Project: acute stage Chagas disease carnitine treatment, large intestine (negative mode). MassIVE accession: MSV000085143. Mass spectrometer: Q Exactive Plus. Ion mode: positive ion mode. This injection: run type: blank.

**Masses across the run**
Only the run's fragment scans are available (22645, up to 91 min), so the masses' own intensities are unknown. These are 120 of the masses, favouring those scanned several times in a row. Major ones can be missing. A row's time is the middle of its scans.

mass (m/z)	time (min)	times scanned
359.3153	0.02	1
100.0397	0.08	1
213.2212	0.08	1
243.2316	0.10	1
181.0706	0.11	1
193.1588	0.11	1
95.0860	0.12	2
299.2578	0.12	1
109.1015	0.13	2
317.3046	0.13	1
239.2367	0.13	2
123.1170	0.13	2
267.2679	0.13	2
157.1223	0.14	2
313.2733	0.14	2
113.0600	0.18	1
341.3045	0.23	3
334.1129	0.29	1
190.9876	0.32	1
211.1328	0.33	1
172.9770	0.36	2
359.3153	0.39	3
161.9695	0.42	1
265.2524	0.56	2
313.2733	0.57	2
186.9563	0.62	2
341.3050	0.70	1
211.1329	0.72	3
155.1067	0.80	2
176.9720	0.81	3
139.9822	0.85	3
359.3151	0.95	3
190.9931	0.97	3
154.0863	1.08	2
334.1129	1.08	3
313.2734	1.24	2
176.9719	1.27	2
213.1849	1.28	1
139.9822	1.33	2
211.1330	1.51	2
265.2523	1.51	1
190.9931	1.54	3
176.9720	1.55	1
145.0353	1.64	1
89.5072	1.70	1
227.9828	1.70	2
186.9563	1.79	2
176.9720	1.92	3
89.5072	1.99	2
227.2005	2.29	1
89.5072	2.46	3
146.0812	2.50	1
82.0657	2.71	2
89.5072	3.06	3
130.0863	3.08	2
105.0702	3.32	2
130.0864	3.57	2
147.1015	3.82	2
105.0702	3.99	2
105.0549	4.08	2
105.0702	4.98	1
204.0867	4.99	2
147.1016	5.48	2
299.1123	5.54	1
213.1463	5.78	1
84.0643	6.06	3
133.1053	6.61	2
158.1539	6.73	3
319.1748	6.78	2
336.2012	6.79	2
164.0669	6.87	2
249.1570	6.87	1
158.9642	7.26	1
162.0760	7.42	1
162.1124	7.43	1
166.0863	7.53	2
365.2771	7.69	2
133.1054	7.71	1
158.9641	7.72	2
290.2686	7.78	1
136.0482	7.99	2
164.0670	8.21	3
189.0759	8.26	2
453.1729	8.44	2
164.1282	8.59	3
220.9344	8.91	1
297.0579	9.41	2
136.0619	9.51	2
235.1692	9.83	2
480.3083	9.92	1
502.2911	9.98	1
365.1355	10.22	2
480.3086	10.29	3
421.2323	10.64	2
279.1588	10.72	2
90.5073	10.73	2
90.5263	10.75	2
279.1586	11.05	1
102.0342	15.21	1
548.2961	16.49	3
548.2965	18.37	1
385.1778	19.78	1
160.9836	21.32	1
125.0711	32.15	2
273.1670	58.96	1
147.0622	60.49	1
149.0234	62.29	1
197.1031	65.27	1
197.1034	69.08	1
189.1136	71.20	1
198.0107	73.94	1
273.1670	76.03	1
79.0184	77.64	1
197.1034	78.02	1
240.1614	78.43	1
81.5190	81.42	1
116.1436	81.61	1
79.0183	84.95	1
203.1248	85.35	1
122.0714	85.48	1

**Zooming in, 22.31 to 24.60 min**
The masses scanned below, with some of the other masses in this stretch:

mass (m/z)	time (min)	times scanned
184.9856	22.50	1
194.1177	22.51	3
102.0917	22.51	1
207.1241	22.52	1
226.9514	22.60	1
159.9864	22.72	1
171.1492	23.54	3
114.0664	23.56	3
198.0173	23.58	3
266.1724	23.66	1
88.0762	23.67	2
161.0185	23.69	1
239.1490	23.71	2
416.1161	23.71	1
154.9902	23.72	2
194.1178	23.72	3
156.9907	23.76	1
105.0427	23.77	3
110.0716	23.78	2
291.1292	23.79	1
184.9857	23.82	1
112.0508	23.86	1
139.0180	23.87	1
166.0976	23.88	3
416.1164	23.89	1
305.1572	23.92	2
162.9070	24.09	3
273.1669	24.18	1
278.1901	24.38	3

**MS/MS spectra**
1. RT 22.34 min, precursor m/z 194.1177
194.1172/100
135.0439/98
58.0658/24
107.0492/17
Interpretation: Tentatively (4-carboxyphenyl)methyl-trimethylazanium, C[N+](C)(C)Cc1ccc(C(=O)O)cc1 (C11H16NO2, [M]+). (p = 0.58).
Structure candidates for C11H16NO2 [M]+, most likely first:
  (4-carboxyphenyl)methyl-trimethylazanium, C[N+](C)(C)Cc1ccc(C(=O)O)cc1 (0.58)
  (3-carboxyphenyl)methyl-trimethylazanium, C[N+](C)(C)Cc1cccc(C(=O)O)c1 (0.06)
  other (0.36)
Peak assignments:
  194.1172: C11H16NO2+ (precursor)
  135.0439: C8H7O2+ (loss of C3H9N)
  107.0492: C7H7O+ (loss of C4H9NO)
  58.0658: C3H8N+

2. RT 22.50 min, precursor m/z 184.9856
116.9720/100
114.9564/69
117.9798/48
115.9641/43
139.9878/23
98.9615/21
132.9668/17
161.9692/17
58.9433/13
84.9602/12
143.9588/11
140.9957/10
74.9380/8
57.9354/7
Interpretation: Likely inorganic or metal-containing ion. (p = 0.80)

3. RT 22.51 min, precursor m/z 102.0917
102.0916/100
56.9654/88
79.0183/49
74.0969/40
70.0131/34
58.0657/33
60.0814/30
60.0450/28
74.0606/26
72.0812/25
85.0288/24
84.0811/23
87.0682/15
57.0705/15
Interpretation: Losses from the precursor: CO to 74.0969, C2H4 to 74.0606, C2H2O to 60.0814, C3H6 to 60.0450. Small ions: 84.0811 C5H10N+, 74.0969 C4H12N+, 72.0812 C4H10N+. Commonly read as 84.0811 (lysine or pipecolate immonium), though other structures fit. Formula: undetermined. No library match.

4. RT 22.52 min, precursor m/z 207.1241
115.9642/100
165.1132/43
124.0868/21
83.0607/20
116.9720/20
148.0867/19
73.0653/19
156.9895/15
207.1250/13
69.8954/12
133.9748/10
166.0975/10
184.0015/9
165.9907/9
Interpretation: Tentative composition C10H15N4O+. Some main peaks are unassigned, so the spectrum may be mixed.

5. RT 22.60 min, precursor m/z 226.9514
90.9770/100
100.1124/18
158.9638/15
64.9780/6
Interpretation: Likely salt cluster ion. (p = 0.97)

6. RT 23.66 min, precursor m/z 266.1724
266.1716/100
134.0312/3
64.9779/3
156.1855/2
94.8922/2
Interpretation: The ion is C13H25NNaO3+. This ion alone may not settle the call.

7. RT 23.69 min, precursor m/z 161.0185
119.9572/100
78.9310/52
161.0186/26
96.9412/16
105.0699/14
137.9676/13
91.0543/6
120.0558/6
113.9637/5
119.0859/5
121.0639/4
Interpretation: Likely inorganic or metal-containing ion. (p = 0.80)

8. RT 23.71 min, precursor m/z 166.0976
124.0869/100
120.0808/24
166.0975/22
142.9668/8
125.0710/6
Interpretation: Likely formula C8H11N3O ([M+H]+, ion C8H12N3O+). (p = 0.87).
Peak assignments:
  166.0975: C8H12N3O+ (precursor)
  125.0710: C6H9N2O+ (loss of C2H3N)
  124.0869: C6H10N3+ (loss of C2H2O)

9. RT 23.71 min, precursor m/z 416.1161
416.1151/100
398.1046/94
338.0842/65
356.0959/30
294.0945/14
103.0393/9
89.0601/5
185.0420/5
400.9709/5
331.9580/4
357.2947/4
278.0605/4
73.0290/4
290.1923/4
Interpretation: Likely formula C15H23NO11 ([M+Na]+, ion C15H23NNaO11+). (p = 0.94).
Structure candidates for C15H23NO11 [M+Na]+, most likely first:
  CC(=O)NC1C(O)CC(O)(C(=O)O)OC1C(O)C(COC(C)=O)OC(C)=O (0.08)
  CC(=O)NC1C(O)CC(O)(C(=O)O)OC1C(OC(C)=O)C(O)COC(C)=O (0.08)
  other (0.84)
Peak assignments:
  416.1151: C15H23NNaO11+ (precursor)
  356.0959: C13H19NNaO9+ (loss of C2H4O2)
  338.0842: C13H17NNaO8+ (loss of C2H6O3)
  294.0945: C12H17NNaO6+
  185.0420: C6H10NaO5+
  103.0393: C4H7O3+
  89.0601: C4H9O2+
  73.0290: C3H5O2+

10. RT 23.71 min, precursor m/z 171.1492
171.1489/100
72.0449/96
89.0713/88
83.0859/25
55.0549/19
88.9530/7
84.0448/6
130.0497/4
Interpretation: Likely formula C9H18N2O ([M+H]+, ion C9H19N2O+). (p = 0.89).
Structure candidates for C9H18N2O [M+H]+, most likely first:
  3-Cyclohexyl-1,1-dimethylurea, CN(C)C(=O)NC1CCCCC1 (0.35)
  other (0.65)
Peak assignments:
  171.1489: C9H19N2O+ (precursor)
  89.0713: C3H9N2O+ (loss of C6H10)
  84.0448: C4H6NO+ (loss of C5H13N)
  83.0859: C6H11+ (loss of C3H8N2O)
  72.0449: C3H6NO+ (loss of C6H13N)
  55.0549: C4H7+

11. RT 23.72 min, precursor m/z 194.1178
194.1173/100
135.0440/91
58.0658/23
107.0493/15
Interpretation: Tentatively (4-carboxyphenyl)methyl-trimethylazanium, C[N+](C)(C)Cc1ccc(C(=O)O)cc1 (C11H16NO2, [M]+). (p = 0.58).
Structure candidates for C11H16NO2 [M]+, most likely first:
  (4-carboxyphenyl)methyl-trimethylazanium, C[N+](C)(C)Cc1ccc(C(=O)O)cc1 (0.58)
  (3-carboxyphenyl)methyl-trimethylazanium, C[N+](C)(C)Cc1cccc(C(=O)O)c1 (0.06)
  other (0.36)
Peak assignments:
  194.1173: C11H16NO2+ (precursor)
  135.0440: C8H7O2+ (loss of C3H9N)
  107.0493: C7H7O+ (loss of C4H9NO)
  58.0658: C3H8N+

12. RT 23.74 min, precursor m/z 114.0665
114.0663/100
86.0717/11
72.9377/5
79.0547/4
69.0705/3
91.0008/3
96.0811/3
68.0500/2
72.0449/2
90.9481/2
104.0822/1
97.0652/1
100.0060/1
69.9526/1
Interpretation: Tentatively Creatinine, CN1CC(=O)NC1=N or a related isomer (C4H7N3O, [M+H]+).

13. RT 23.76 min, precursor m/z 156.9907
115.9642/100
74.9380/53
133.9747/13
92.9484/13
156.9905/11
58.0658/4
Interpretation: Likely inorganic or metal-containing ion. (p = 0.80)

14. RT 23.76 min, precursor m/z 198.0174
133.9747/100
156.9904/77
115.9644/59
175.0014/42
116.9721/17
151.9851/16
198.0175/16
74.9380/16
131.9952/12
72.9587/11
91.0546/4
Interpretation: Likely inorganic or metal-containing ion. (p = 0.80)

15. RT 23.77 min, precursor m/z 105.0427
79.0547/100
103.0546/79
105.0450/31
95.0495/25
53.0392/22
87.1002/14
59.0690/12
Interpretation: Formula: undetermined. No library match.

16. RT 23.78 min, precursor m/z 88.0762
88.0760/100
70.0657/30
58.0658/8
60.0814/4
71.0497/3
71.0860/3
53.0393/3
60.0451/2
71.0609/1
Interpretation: Likely formula C4H9NO ([M+H]+, ion C4H10NO+). (p = 0.82).
Structure candidates for C4H9NO [M+H]+, most likely first:
  2-methylazetidin-2-ol, CC1(O)CCN1 (0.07)
  3-aminobut-3-en-2-ol, C=C(N)C(C)O (0.05)
  1-imino-2-methylpropan-2-ol, CC(C)(O)C=N (0.03)
  other (0.85)
Peak assignments:
  88.0760: C4H10NO+ (precursor)
  71.0497: C4H7O+ (loss of NH3)
  70.0657: C4H8N+ (loss of H2O)
  60.0814: C3H10N+ (loss of CO)
  60.0451: C2H6NO+ (loss of C2H4)
  58.0658: C3H8N+ (loss of CH2O)
  53.0393: C4H5+ (loss of H2O + NH3)

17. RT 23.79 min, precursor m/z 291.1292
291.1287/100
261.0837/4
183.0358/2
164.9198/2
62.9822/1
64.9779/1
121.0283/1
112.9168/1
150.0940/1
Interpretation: [M]+ of C20H20P: Ethyltriphenylphosphonium, CC[P+](c1ccccc1)(c1ccccc1)c1ccccc1.

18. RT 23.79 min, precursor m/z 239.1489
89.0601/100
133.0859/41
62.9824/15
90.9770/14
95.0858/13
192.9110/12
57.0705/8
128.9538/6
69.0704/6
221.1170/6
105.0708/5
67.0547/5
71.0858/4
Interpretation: [M+H]+ of C10H22O6; probably pentaethylene glycol, OCCOCCOCCOCCOCCO or a near isomer. (p = 0.80).
Structure candidates for C10H22O6 [M+H]+, most likely first:
  pentaethylene glycol, OCCOCCOCCOCCOCCO (0.43)
  other (0.57)
Peak assignments:
  133.0859: C6H13O3+
  105.0708: C8H9+
  95.0858: C7H11+
  89.0601: C4H9O2+
  71.0858: C5H11+
  69.0704: C5H9+
  67.0547: C5H7+
  57.0705: C4H9+

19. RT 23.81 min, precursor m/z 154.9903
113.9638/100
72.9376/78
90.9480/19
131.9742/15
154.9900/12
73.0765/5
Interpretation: Likely inorganic or metal-containing ion. (p = 0.80)

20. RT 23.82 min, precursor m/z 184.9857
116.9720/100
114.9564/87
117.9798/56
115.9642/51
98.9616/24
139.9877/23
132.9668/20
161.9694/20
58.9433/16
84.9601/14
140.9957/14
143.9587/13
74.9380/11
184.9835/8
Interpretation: Likely inorganic or metal-containing ion. (p = 0.80)

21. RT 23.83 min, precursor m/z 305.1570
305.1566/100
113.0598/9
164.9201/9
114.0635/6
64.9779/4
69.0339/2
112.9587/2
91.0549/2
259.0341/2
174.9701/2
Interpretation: Small ions: 113.0598 C6H9O2+, 69.0339 C4H5O+. Formula: undetermined. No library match.

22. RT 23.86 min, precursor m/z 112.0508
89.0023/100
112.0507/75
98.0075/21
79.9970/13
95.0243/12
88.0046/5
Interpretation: Tentative composition C4H6N3O+. Some main peaks are unassigned, so the spectrum may be mixed.

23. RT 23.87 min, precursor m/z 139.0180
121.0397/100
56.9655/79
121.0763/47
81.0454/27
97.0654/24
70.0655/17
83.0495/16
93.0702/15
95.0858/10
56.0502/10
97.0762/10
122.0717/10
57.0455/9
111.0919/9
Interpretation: Formula: undetermined. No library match.

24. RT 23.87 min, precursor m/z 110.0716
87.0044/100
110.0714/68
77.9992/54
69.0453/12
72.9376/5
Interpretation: Likely formula C5H7N3 ([M+H]+, ion C5H8N3+). Some main peaks are unassigned, so the spectrum may be mixed.

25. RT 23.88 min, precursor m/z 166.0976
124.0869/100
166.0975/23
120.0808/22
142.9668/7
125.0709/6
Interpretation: Likely formula C8H11N3O ([M+H]+, ion C8H12N3O+). (p = 0.87).
Peak assignments:
  166.0975: C8H12N3O+ (precursor)
  125.0709: C6H9N2O+ (loss of C2H3N)
  124.0869: C6H10N3+ (loss of C2H2O)

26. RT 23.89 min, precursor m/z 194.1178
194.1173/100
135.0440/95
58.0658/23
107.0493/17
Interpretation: Tentatively (4-carboxyphenyl)methyl-trimethylazanium, C[N+](C)(C)Cc1ccc(C(=O)O)cc1 (C11H16NO2, [M]+). (p = 0.58).
Structure candidates for C11H16NO2 [M]+, most likely first:
  (4-carboxyphenyl)methyl-trimethylazanium, C[N+](C)(C)Cc1ccc(C(=O)O)cc1 (0.58)
  (3-carboxyphenyl)methyl-trimethylazanium, C[N+](C)(C)Cc1cccc(C(=O)O)c1 (0.06)
  other (0.36)
Peak assignments:
  194.1173: C11H16NO2+ (precursor)
  135.0440: C8H7O2+ (loss of C3H9N)
  107.0493: C7H7O+ (loss of C4H9NO)
  58.0658: C3H8N+

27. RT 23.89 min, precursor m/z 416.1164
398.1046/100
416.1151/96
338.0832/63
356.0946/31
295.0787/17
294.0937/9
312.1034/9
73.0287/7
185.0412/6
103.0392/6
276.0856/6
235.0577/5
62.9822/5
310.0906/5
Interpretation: Likely formula C15H23NO11 ([M+Na]+, ion C15H23NNaO11+).

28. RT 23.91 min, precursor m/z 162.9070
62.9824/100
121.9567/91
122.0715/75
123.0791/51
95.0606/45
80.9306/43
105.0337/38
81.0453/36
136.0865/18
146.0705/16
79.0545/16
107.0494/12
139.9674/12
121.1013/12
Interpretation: Formula: undetermined. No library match.

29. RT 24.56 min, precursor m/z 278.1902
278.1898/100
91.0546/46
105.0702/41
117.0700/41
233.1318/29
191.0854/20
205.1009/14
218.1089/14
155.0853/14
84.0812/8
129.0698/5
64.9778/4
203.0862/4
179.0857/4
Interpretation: [M+H]+ of Amitriptyline (C20H23N); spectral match. CN(C)CCC=C1c2ccccc2CCc2ccccc21.
Peak assignments:
  278.1898: C20H24N+ (precursor)
  233.1318: C18H17+ (loss of C2H7N)
  218.1089: C17H14+•
  205.1009: C16H13+ (loss of C4H11N)
  191.0854: C15H11+ (loss of C5H13N)
  179.0857: C14H11+ (loss of C6H13N)
  155.0853: C12H11+
  129.0698: C10H9+
  117.0700: C9H9+
  105.0702: C8H9+
  91.0546: C7H7+ benzyl/tropylium
  84.0812: C5H10N+

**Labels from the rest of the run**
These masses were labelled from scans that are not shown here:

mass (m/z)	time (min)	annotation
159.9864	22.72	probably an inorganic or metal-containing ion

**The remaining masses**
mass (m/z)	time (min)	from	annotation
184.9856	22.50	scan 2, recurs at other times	probably an inorganic or metal-containing ion (perhaps background, or a peak's tail)
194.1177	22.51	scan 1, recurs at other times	tentatively (4-carboxyphenyl)methyl-trimethylazanium, C11H16NO2 [M]+, usually a lab contaminant (perhaps background, or a peak's tail)
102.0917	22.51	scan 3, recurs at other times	not assigned (perhaps background, or a peak's tail)
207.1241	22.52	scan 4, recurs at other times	tentatively C10H15N4O+ (the spectrum may be mixed) (perhaps background, or a peak's tail)
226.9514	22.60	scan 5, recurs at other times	probably a salt cluster ion (perhaps background, or a peak's tail)
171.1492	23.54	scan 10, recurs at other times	probably C9H18N2O [M+H]+ (perhaps background, or a peak's tail)
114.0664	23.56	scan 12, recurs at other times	tentatively Creatinine or an isomer, C4H7N3O [M+H]+ (perhaps background, or a peak's tail)
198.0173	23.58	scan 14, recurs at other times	probably an inorganic or metal-containing ion (perhaps background, or a peak's tail)
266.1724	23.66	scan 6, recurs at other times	probably C13H25NNaO3+ (perhaps background, or a peak's tail)
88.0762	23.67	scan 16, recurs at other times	probably C4H9NO [M+H]+ (perhaps background, or a peak's tail)
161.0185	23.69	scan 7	probably an inorganic or metal-containing ion
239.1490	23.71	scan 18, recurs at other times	likely pentaethylene glycol or an isomer, C10H22O6 [M+H]+, usually a lab contaminant (perhaps background, or a peak's tail)
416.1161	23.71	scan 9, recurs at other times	probably C15H23NO11 [M+Na]+ (perhaps background, or a peak's tail)
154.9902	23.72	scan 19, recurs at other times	probably an inorganic or metal-containing ion (perhaps background, or a peak's tail)
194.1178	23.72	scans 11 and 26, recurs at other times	tentatively (4-carboxyphenyl)methyl-trimethylazanium, C11H16NO2 [M]+, usually a lab contaminant (perhaps background, or a peak's tail)
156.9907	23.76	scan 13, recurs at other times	probably an inorganic or metal-containing ion (perhaps background, or a peak's tail)
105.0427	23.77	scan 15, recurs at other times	not assigned (perhaps background, or a peak's tail)
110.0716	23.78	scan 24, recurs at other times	probably C5H7N3 [M+H]+ (the spectrum may be mixed) (perhaps background, or a peak's tail)
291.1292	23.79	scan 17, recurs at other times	likely Ethyltriphenylphosphonium, C20H20P [M]+, usually a lab contaminant (perhaps background, or a peak's tail)
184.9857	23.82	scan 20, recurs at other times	probably an inorganic or metal-containing ion (perhaps background, or a peak's tail)
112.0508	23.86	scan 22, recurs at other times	tentatively C4H6N3O+ (the spectrum may be mixed) (perhaps background, or a peak's tail)
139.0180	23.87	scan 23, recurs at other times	not assigned (perhaps background, or a peak's tail)
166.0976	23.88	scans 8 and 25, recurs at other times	probably C8H11N3O [M+H]+ (perhaps background, or a peak's tail)
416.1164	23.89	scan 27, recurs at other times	probably C15H23NO11 [M+Na]+ (perhaps background, or a peak's tail)
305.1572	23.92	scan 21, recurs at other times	not assigned (perhaps background, or a peak's tail)
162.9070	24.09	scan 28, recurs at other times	not assigned (perhaps background, or a peak's tail)
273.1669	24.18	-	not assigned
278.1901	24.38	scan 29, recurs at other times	putatively Amitriptyline, C20H23N [M+H]+ (perhaps background, or a peak's tail)